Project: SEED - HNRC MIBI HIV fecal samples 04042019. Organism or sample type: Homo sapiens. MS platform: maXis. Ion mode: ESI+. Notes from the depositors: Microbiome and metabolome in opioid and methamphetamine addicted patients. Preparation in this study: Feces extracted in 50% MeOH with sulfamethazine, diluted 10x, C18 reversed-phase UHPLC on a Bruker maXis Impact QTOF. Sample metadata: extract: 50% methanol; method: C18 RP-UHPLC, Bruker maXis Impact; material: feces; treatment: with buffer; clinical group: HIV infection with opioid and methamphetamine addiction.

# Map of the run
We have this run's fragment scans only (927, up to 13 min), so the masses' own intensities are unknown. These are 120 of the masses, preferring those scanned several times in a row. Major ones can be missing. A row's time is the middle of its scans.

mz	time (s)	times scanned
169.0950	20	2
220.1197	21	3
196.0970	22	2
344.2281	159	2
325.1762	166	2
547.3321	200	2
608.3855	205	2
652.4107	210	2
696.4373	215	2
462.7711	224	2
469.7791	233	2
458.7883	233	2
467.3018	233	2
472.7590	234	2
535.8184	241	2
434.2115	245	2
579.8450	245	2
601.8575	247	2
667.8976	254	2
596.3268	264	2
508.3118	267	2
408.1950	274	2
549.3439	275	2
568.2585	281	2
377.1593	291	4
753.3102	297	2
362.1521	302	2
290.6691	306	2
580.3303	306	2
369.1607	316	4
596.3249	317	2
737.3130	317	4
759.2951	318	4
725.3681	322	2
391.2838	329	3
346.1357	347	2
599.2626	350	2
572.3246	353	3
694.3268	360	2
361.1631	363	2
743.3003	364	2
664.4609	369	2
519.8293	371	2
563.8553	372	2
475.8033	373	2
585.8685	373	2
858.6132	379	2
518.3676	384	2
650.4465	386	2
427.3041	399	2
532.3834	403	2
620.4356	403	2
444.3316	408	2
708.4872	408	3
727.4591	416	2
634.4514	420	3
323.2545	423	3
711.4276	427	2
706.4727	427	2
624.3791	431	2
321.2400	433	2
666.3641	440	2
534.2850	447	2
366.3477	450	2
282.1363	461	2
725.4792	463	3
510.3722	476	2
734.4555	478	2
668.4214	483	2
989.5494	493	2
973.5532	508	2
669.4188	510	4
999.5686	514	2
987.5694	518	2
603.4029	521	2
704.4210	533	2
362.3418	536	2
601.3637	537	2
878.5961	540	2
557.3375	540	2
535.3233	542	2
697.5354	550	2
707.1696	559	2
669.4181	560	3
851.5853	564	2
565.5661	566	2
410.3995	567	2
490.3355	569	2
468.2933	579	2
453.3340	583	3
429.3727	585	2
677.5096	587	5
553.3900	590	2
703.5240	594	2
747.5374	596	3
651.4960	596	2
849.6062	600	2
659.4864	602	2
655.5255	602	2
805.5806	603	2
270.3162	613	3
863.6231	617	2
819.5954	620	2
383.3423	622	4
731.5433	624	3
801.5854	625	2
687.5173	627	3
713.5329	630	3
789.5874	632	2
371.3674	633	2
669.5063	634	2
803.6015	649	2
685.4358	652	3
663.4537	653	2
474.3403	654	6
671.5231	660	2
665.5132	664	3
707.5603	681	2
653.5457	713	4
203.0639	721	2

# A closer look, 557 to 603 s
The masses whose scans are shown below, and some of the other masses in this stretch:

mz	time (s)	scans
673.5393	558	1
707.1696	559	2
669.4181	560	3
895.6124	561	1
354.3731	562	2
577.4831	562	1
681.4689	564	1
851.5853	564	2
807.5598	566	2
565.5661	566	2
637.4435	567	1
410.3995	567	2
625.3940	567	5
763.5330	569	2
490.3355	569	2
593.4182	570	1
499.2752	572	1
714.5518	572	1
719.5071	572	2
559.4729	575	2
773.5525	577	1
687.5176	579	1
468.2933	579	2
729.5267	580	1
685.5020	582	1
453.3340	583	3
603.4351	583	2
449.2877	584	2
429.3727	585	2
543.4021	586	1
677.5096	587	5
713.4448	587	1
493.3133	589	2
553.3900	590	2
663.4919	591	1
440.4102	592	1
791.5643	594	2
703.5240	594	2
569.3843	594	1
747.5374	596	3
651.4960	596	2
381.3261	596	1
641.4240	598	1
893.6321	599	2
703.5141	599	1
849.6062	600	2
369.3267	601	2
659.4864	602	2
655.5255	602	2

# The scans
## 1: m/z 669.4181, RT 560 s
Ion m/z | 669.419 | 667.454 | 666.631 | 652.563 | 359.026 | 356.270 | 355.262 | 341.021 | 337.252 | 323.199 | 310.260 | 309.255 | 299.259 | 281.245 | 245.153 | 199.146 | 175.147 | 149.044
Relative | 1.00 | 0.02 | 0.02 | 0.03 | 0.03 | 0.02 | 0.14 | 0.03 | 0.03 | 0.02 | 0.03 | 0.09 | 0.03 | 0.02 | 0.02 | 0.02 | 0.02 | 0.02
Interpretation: C34H62NaO11+; most likely C34H62O11 as [M+Na]+. No structure assigned. Another ion of the same compound would help confirm this. Confidence 0.73.
Peak formulas, by exact mass: 149.044: C5H9O5+ | 245.153: C14H22NaO2+ | 281.245: C16H34NaO2+ | 299.259: C18H35O3+ | 356.270: C22H37NaO2+• | 669.419: precursor

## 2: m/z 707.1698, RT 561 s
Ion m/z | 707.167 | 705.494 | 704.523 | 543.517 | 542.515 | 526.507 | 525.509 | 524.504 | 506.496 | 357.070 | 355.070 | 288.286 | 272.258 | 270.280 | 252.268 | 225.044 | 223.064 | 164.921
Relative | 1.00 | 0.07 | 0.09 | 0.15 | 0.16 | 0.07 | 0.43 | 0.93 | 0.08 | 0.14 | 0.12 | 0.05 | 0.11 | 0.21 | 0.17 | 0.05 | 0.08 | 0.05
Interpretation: Likely siloxane background ion. A better scan would help confirm this. Confidence 0.93.

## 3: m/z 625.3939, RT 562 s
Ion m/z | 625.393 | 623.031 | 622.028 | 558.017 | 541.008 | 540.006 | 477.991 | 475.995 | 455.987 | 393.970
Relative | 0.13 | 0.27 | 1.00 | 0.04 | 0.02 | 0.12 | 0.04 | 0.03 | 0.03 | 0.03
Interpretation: Ion formula C32H58NaO10+; adduct and structure open. Another ion of the same compound would help confirm this. Some main peaks are unassigned, so the spectrum may be mixed.

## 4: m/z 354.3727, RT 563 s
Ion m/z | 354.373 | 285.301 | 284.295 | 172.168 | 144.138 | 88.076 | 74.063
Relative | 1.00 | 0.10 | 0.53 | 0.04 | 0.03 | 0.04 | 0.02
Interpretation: C23H48NO+; most likely C23H47NO as [M+H]+. No structure assigned. Confidence 0.98. Class: Fatty Acyls.
Structure candidates for C23H47NO [M+H]+, most likely first: amylamine-C18:0, CCCCCCCCCCCCCCCCCC(=O)NCCCCC 0.23 | N-(3-methylbutyl)octadecanamide, CCCCCCCCCCCCCCCCCC(=O)NCCC(C)C 0.13 | CCCCCCCCCCCCCCCCCC(=O)NCC(C)CC (in silico) 0.09 | none of these 0.55
Peak formulas, by exact mass: 88.076: C4H10NO+ | 144.138: C8H18NO+ | 284.295: C18H38NO+ (C5H10 lost) | 354.373: precursor

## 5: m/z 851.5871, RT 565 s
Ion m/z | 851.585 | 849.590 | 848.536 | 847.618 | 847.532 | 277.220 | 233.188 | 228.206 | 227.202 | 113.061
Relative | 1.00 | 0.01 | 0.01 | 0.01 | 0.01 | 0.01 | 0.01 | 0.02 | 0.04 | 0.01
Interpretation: Tentative composition C46H84NaO12+. Another ion of the same compound would help confirm this.

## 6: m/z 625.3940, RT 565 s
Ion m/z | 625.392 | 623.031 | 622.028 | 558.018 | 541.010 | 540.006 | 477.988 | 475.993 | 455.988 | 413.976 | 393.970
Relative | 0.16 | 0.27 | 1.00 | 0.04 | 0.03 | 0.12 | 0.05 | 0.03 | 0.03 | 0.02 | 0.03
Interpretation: Tentative composition C32H58NaO10+. Another ion of the same compound would help confirm this. Some main peaks are unassigned, so the spectrum may be mixed.

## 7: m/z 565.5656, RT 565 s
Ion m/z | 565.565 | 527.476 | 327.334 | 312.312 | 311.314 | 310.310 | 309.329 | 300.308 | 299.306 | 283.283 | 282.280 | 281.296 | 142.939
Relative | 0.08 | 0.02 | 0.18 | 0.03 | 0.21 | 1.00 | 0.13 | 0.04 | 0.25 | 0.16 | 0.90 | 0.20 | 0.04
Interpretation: Tentative composition C36H73N2O2+. This spectrum alone may not be enough to confirm it. Confidence 0.80.
Structure candidates for C36H72N2O2 [M+H]+, most likely first: N-[2-(hexadecanoylamino)ethyl]octadecanamide, CCCCCCCCCCCCCCCCCC(=O)NCCNC(=O)CCCCCCCCCCCCCCC 0.11 | CCCCCCCCCCCCCCCC(=O)NCCN(CC)C(=O)CCCCCCCCCCCCCCC (in silico) 0.05 | none of these 0.84
Peak formulas, by exact mass: 281.296: C18H37N2+ | 282.280: C18H36NO+ | 299.306: C18H39N2O+ | 310.310: C20H40NO+ | 565.565: precursor

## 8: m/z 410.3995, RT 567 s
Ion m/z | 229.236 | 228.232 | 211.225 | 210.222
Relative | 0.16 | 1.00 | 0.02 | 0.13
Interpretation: Ion formula C26H52NO2+; adduct and structure open. Confidence 0.97. Class: Fatty Acyls.
Peak formulas, by exact mass: 210.222: C14H28N+ | 228.232: C14H30NO+

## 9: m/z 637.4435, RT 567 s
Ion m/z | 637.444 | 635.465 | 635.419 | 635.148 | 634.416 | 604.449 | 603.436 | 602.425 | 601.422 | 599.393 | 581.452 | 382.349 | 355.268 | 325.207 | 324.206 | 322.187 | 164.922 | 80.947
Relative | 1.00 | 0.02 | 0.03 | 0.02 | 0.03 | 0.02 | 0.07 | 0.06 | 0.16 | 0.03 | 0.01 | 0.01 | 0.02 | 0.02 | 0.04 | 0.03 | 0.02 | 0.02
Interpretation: Neutral losses: 2 H2O to 601.422.

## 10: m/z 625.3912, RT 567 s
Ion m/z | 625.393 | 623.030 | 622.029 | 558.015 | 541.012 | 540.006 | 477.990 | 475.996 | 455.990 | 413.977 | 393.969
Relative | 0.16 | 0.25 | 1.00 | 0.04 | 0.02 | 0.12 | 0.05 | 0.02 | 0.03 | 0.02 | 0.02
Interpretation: Tentative composition C32H58NaO10+. Another ion of the same compound would help confirm this. Some main peaks are unassigned, so the spectrum may be mixed.

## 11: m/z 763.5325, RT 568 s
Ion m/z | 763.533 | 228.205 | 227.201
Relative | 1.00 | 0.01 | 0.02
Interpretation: [M+Na]+ of C42H76O10; probably CCCCCCCCCCCC(=O)OCCOCCOCCOCCOCCOCCOCCOCCOc1ccc(CCCCCCCC)cc1 or a near isomer. Another ion of the same compound would help confirm this. Confidence 0.71.
Peak formulas, by exact mass: 227.201: C14H27O2+ | 763.533: precursor

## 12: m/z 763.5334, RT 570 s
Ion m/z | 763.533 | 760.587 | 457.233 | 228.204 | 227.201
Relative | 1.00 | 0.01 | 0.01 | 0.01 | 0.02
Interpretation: [M+Na]+ of C42H76O10; probably CCCCCCCCCCCC(=O)OCCOCCOCCOCCOCCOCCOCCOCCOc1ccc(CCCCCCCC)cc1 or a near isomer. Another ion of the same compound would help confirm this. Confidence 0.72.
Peak formulas, by exact mass: 227.201: C14H27O2+ | 763.533: precursor

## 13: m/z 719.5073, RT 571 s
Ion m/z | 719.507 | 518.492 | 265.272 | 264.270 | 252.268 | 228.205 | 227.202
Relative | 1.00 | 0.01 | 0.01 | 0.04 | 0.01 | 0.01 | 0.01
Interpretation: Ion formula C40H72NaO9+; adduct and structure open. Another ion of the same compound would help confirm this.

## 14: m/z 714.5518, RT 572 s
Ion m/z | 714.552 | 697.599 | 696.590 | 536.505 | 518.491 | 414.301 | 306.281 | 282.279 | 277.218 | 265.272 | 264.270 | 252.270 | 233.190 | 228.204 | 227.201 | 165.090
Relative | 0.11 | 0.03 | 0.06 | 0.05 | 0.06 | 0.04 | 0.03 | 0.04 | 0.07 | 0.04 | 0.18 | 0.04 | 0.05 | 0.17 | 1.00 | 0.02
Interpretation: [M+NH4]+ of C40H72O9; a weak lead is CCCCCCCCCCCC(=O)OCCOCCOCCOCCOCCOCCOCCOc1ccc(CCCCCCCC)cc1 or something close to it. Confidence 0.69. Class: Benzene and substituted derivatives.
Peak formulas, by exact mass: 227.201: C14H27O2+ | 233.190: C16H25O+ | 252.270: C17H34N+ | 264.270: C18H34N+ | 277.218: C18H29O2+ | 536.505: C34H66NO3+ | 714.552: precursor

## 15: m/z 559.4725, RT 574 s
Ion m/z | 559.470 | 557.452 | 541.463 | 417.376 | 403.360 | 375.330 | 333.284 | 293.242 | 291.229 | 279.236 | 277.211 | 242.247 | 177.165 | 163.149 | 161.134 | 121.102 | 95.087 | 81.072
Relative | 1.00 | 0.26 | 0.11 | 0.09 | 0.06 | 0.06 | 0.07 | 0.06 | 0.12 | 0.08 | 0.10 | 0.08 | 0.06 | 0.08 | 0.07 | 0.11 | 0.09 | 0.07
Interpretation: Tentative composition C36H63O4+.

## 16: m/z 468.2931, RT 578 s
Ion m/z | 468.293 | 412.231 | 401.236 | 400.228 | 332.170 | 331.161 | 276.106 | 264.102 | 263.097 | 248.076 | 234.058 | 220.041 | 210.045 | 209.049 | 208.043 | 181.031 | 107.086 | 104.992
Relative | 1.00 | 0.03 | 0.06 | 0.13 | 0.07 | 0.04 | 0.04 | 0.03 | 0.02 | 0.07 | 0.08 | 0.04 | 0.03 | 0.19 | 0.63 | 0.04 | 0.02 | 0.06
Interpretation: Tentative composition C23H43NNaO7+. Another ion of the same compound would help confirm this. Confidence 0.62.
Peak formulas, by exact mass: 208.043: C4H11NNaO7+ | 234.058: C6H13NNaO7+ | 248.076: C9H14NO7+ | 276.106: C9H19NNaO7+ | 412.231: C19H35NNaO7+ (C4H8 lost) | 468.293: precursor

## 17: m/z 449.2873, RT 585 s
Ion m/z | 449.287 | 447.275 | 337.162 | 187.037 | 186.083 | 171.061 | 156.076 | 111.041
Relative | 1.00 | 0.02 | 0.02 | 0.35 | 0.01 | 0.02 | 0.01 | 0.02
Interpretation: Tentatively CC(C)(C)CC(C)(C)c1ccc(OCCOCCOCCOCCOCCO)cc1 (C24H42O6, [M+Na]+). Another ion of the same compound would help confirm this. Confidence 0.55.
Peak formulas, by exact mass: 111.041: C4H8NaO2+ | 337.162: C16H26NaO6+ | 449.287: precursor

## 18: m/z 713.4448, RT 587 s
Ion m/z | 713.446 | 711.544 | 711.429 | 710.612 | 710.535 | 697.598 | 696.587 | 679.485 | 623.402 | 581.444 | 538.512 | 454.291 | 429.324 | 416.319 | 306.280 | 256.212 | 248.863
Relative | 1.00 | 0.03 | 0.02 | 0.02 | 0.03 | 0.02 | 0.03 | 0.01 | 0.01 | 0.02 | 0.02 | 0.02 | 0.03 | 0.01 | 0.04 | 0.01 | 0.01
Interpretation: Tentative composition C36H66NaO12+. Another ion of the same compound would help confirm this.

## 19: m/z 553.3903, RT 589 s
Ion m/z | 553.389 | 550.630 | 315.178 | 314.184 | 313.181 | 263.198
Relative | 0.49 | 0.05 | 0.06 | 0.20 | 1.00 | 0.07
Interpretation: C30H58NaO5S+; most likely C30H58O5S as [M+Na]+. No structure assigned. Confidence 0.71.
Structure candidates for C30H58O5S [M+Na]+, most likely first: Didodecyl 3,3'-sulphinylbispropionate, CCCCCCCCCCCCOC(=O)CC[S+]([O-])CCC(=O)OCCCCCCCCCCCC 0.37 | none of these 0.63
Peak formulas, by exact mass: 263.198: C15H28NaO2+ | 313.181: C15H30NaO3S+ | 553.389: precursor

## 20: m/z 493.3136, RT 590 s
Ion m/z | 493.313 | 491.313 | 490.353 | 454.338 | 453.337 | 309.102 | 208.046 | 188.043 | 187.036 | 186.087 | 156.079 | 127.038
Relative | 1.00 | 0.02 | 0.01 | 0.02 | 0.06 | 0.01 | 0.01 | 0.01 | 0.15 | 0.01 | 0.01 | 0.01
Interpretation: Ion formula C26H46NaO7+; adduct and structure open. Another ion of the same compound would help confirm this.

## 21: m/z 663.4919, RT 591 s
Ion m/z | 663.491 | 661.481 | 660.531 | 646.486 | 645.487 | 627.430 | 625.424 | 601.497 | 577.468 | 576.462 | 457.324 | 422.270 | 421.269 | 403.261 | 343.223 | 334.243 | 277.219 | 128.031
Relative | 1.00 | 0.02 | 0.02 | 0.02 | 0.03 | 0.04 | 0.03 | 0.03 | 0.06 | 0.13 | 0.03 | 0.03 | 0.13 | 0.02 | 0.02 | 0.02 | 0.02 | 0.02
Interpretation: C36H68N2NaO7+; most likely C36H68N2O7 as [M+Na]+. No structure assigned. Confidence 0.92. Class: Carboxylic acids and derivatives. A better scan would help confirm this.
Structure candidates for C36H68N2O7 [M+Na]+, most likely first: CC(C)CCCCCCCCCCCC(=O)OC(CCCCCCCCCCC(C)C)CC(=O)NCC(=O)NC(CO)C(=O)O 0.28 | NAGlySer 15:0/16:0, CCCCCCCCCCCCCCC(=O)OC(CCCCCCCC)CCCCCCC(=O)NCC(=O)NC(CO)C(=O)O 0.13 | Topostin D (D640), CCCCCCCCCCCCCC(CC(=O)NCC(=O)NC(CO)C(=O)O)OC(=O)CCCCCCCCCCCC(C)C 0.10 | none of these 0.49
Peak formulas, by exact mass: 128.031: C3H7NNaO3+ | 334.243: C23H30N2+• | 421.269: C21H38N2NaO5+ | 457.324: C22H46N2NaO6+ | 663.491: precursor

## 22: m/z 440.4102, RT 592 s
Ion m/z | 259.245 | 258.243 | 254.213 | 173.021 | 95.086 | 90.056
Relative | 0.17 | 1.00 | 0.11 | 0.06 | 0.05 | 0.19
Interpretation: C27H54NO3+; most likely C27H53NO3 as [M+H]+. No structure assigned. Confidence 0.99. Class: Carboxylic acids and derivatives.
Structure candidates for C27H53NO3 [M+H]+, most likely first: dodecyl 2-[dodecanoyl(methyl)amino]acetate, CCCCCCCCCCCCOC(=O)CN(C)C(=O)CCCCCCCCCCC 0.13 | dodecyl (2S)-2-(dodecanoylamino)propanoate, CCCCCCCCCCCCOC(=O)C(C)NC(=O)CCCCCCCCCCC 0.04 | none of these 0.83
Peak formulas, by exact mass: 90.056: C3H8NO2+ | 95.086: C7H11+ | 254.213: C15H28NO2+ | 258.243: C15H32NO2+

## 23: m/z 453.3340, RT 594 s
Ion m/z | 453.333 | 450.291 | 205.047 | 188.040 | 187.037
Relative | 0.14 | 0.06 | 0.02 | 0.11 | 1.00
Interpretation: Tentative composition C28H46NaO3+. Confidence 0.58.
Structure candidates for C28H46O3 [M+Na]+, most likely first: Cc1c(O)cc2c(c1C=O)OC(C)(CCCC(C)CCCC(C)CCCC(C)C)CC2 0.11 | Cc1cc(O)c(C=O)c2c1OC(C)(CCCC(C)CCCC(C)CCCC(C)C)CC2 0.10 | CC(=O)c1c(O)ccc2c1OC(C)(CCCC(C)CCCC(C)CCCC(C)C)CC2 0.06 | CC(=O)c1cc2c(cc1O)OC(C)(CCCC(C)CCCC(C)CCCC(C)C)CC2 0.04 | none of these 0.69
Peak formulas, by exact mass: 187.037: C9H8NaO3+ | 453.333: precursor

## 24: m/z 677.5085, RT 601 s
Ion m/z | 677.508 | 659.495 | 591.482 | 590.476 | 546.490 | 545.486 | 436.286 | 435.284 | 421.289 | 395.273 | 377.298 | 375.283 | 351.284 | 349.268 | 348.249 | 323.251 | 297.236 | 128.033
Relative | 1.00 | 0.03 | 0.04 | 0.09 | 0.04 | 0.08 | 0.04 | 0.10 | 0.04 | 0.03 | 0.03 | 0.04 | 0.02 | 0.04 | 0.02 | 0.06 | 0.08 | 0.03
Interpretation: Ion formula C37H70N2NaO7+; adduct and structure open. A better scan would help confirm this.

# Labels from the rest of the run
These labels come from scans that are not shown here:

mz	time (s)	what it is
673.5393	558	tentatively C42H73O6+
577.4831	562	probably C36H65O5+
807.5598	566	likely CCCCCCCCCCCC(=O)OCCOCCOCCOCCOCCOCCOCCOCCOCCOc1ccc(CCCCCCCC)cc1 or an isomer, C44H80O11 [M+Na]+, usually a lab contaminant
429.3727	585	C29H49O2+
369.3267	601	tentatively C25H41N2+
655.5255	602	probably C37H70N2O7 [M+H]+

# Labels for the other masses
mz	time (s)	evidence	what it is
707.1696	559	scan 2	probably a siloxane background ion
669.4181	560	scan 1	probably C34H62O11 [M+Na]+
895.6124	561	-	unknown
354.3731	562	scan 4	probably C23H47NO [M+H]+
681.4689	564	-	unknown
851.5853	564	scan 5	tentatively C46H84NaO12+
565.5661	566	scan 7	tentatively C36H73N2O2+
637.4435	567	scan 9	unknown
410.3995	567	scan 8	C26H52NO2+
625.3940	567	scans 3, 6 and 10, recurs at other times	probably C32H58NaO10+ (the spectrum may be mixed) (perhaps background, or a peak's tail)
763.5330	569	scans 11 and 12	likely CCCCCCCCCCCC(=O)OCCOCCOCCOCCOCCOCCOCCOCCOc1ccc(CCCCCCCC)cc1 or an isomer, C42H76O10 [M+Na]+, usually a lab contaminant
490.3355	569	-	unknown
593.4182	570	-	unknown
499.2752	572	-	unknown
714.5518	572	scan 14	tentatively CCCCCCCCCCCC(=O)OCCOCCOCCOCCOCCOCCOCCOc1ccc(CCCCCCCC)cc1 or an isomer, C40H72O9 [M+NH4]+, usually a lab contaminant
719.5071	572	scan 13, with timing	probably [M+Na]+ of the molecule that gives 714.5518 (C40H72O9), usually a lab contaminant
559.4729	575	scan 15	tentatively C36H63O4+
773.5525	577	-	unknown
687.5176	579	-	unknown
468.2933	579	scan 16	tentatively C23H43NNaO7+
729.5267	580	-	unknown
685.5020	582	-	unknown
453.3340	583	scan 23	tentatively C28H46NaO3+
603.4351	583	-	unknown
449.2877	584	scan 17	tentatively CC(C)(C)CC(C)(C)c1ccc(OCCOCCOCCOCCOCCO)cc1, C24H42O6 [M+Na]+, usually a lab contaminant
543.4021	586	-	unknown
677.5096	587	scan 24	probably C37H70N2NaO7+
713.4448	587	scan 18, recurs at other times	tentatively C36H66NaO12+ (perhaps background, or a peak's tail)
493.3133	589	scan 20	probably C26H46NaO7+
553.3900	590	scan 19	probably C30H58O5S [M+Na]+
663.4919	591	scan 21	probably C36H68N2O7 [M+Na]+
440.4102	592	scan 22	probably C27H53NO3 [M+H]+
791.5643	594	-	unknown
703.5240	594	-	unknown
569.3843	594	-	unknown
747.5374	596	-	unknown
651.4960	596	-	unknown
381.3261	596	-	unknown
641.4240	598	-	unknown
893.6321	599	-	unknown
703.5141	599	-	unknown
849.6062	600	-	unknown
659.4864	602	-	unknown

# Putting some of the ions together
- At 572 s, 2 masses probably come from one molecule, tentatively CCCCCCCCCCCC(=O)OCCOCCOCCOCCOCCOCCOCCOc1ccc(CCCCCCCC)cc1 or an isomer (C40H72O9), usually a lab contaminant: 714.5518 [M+NH4]+ and 719.5071 [M+Na]+.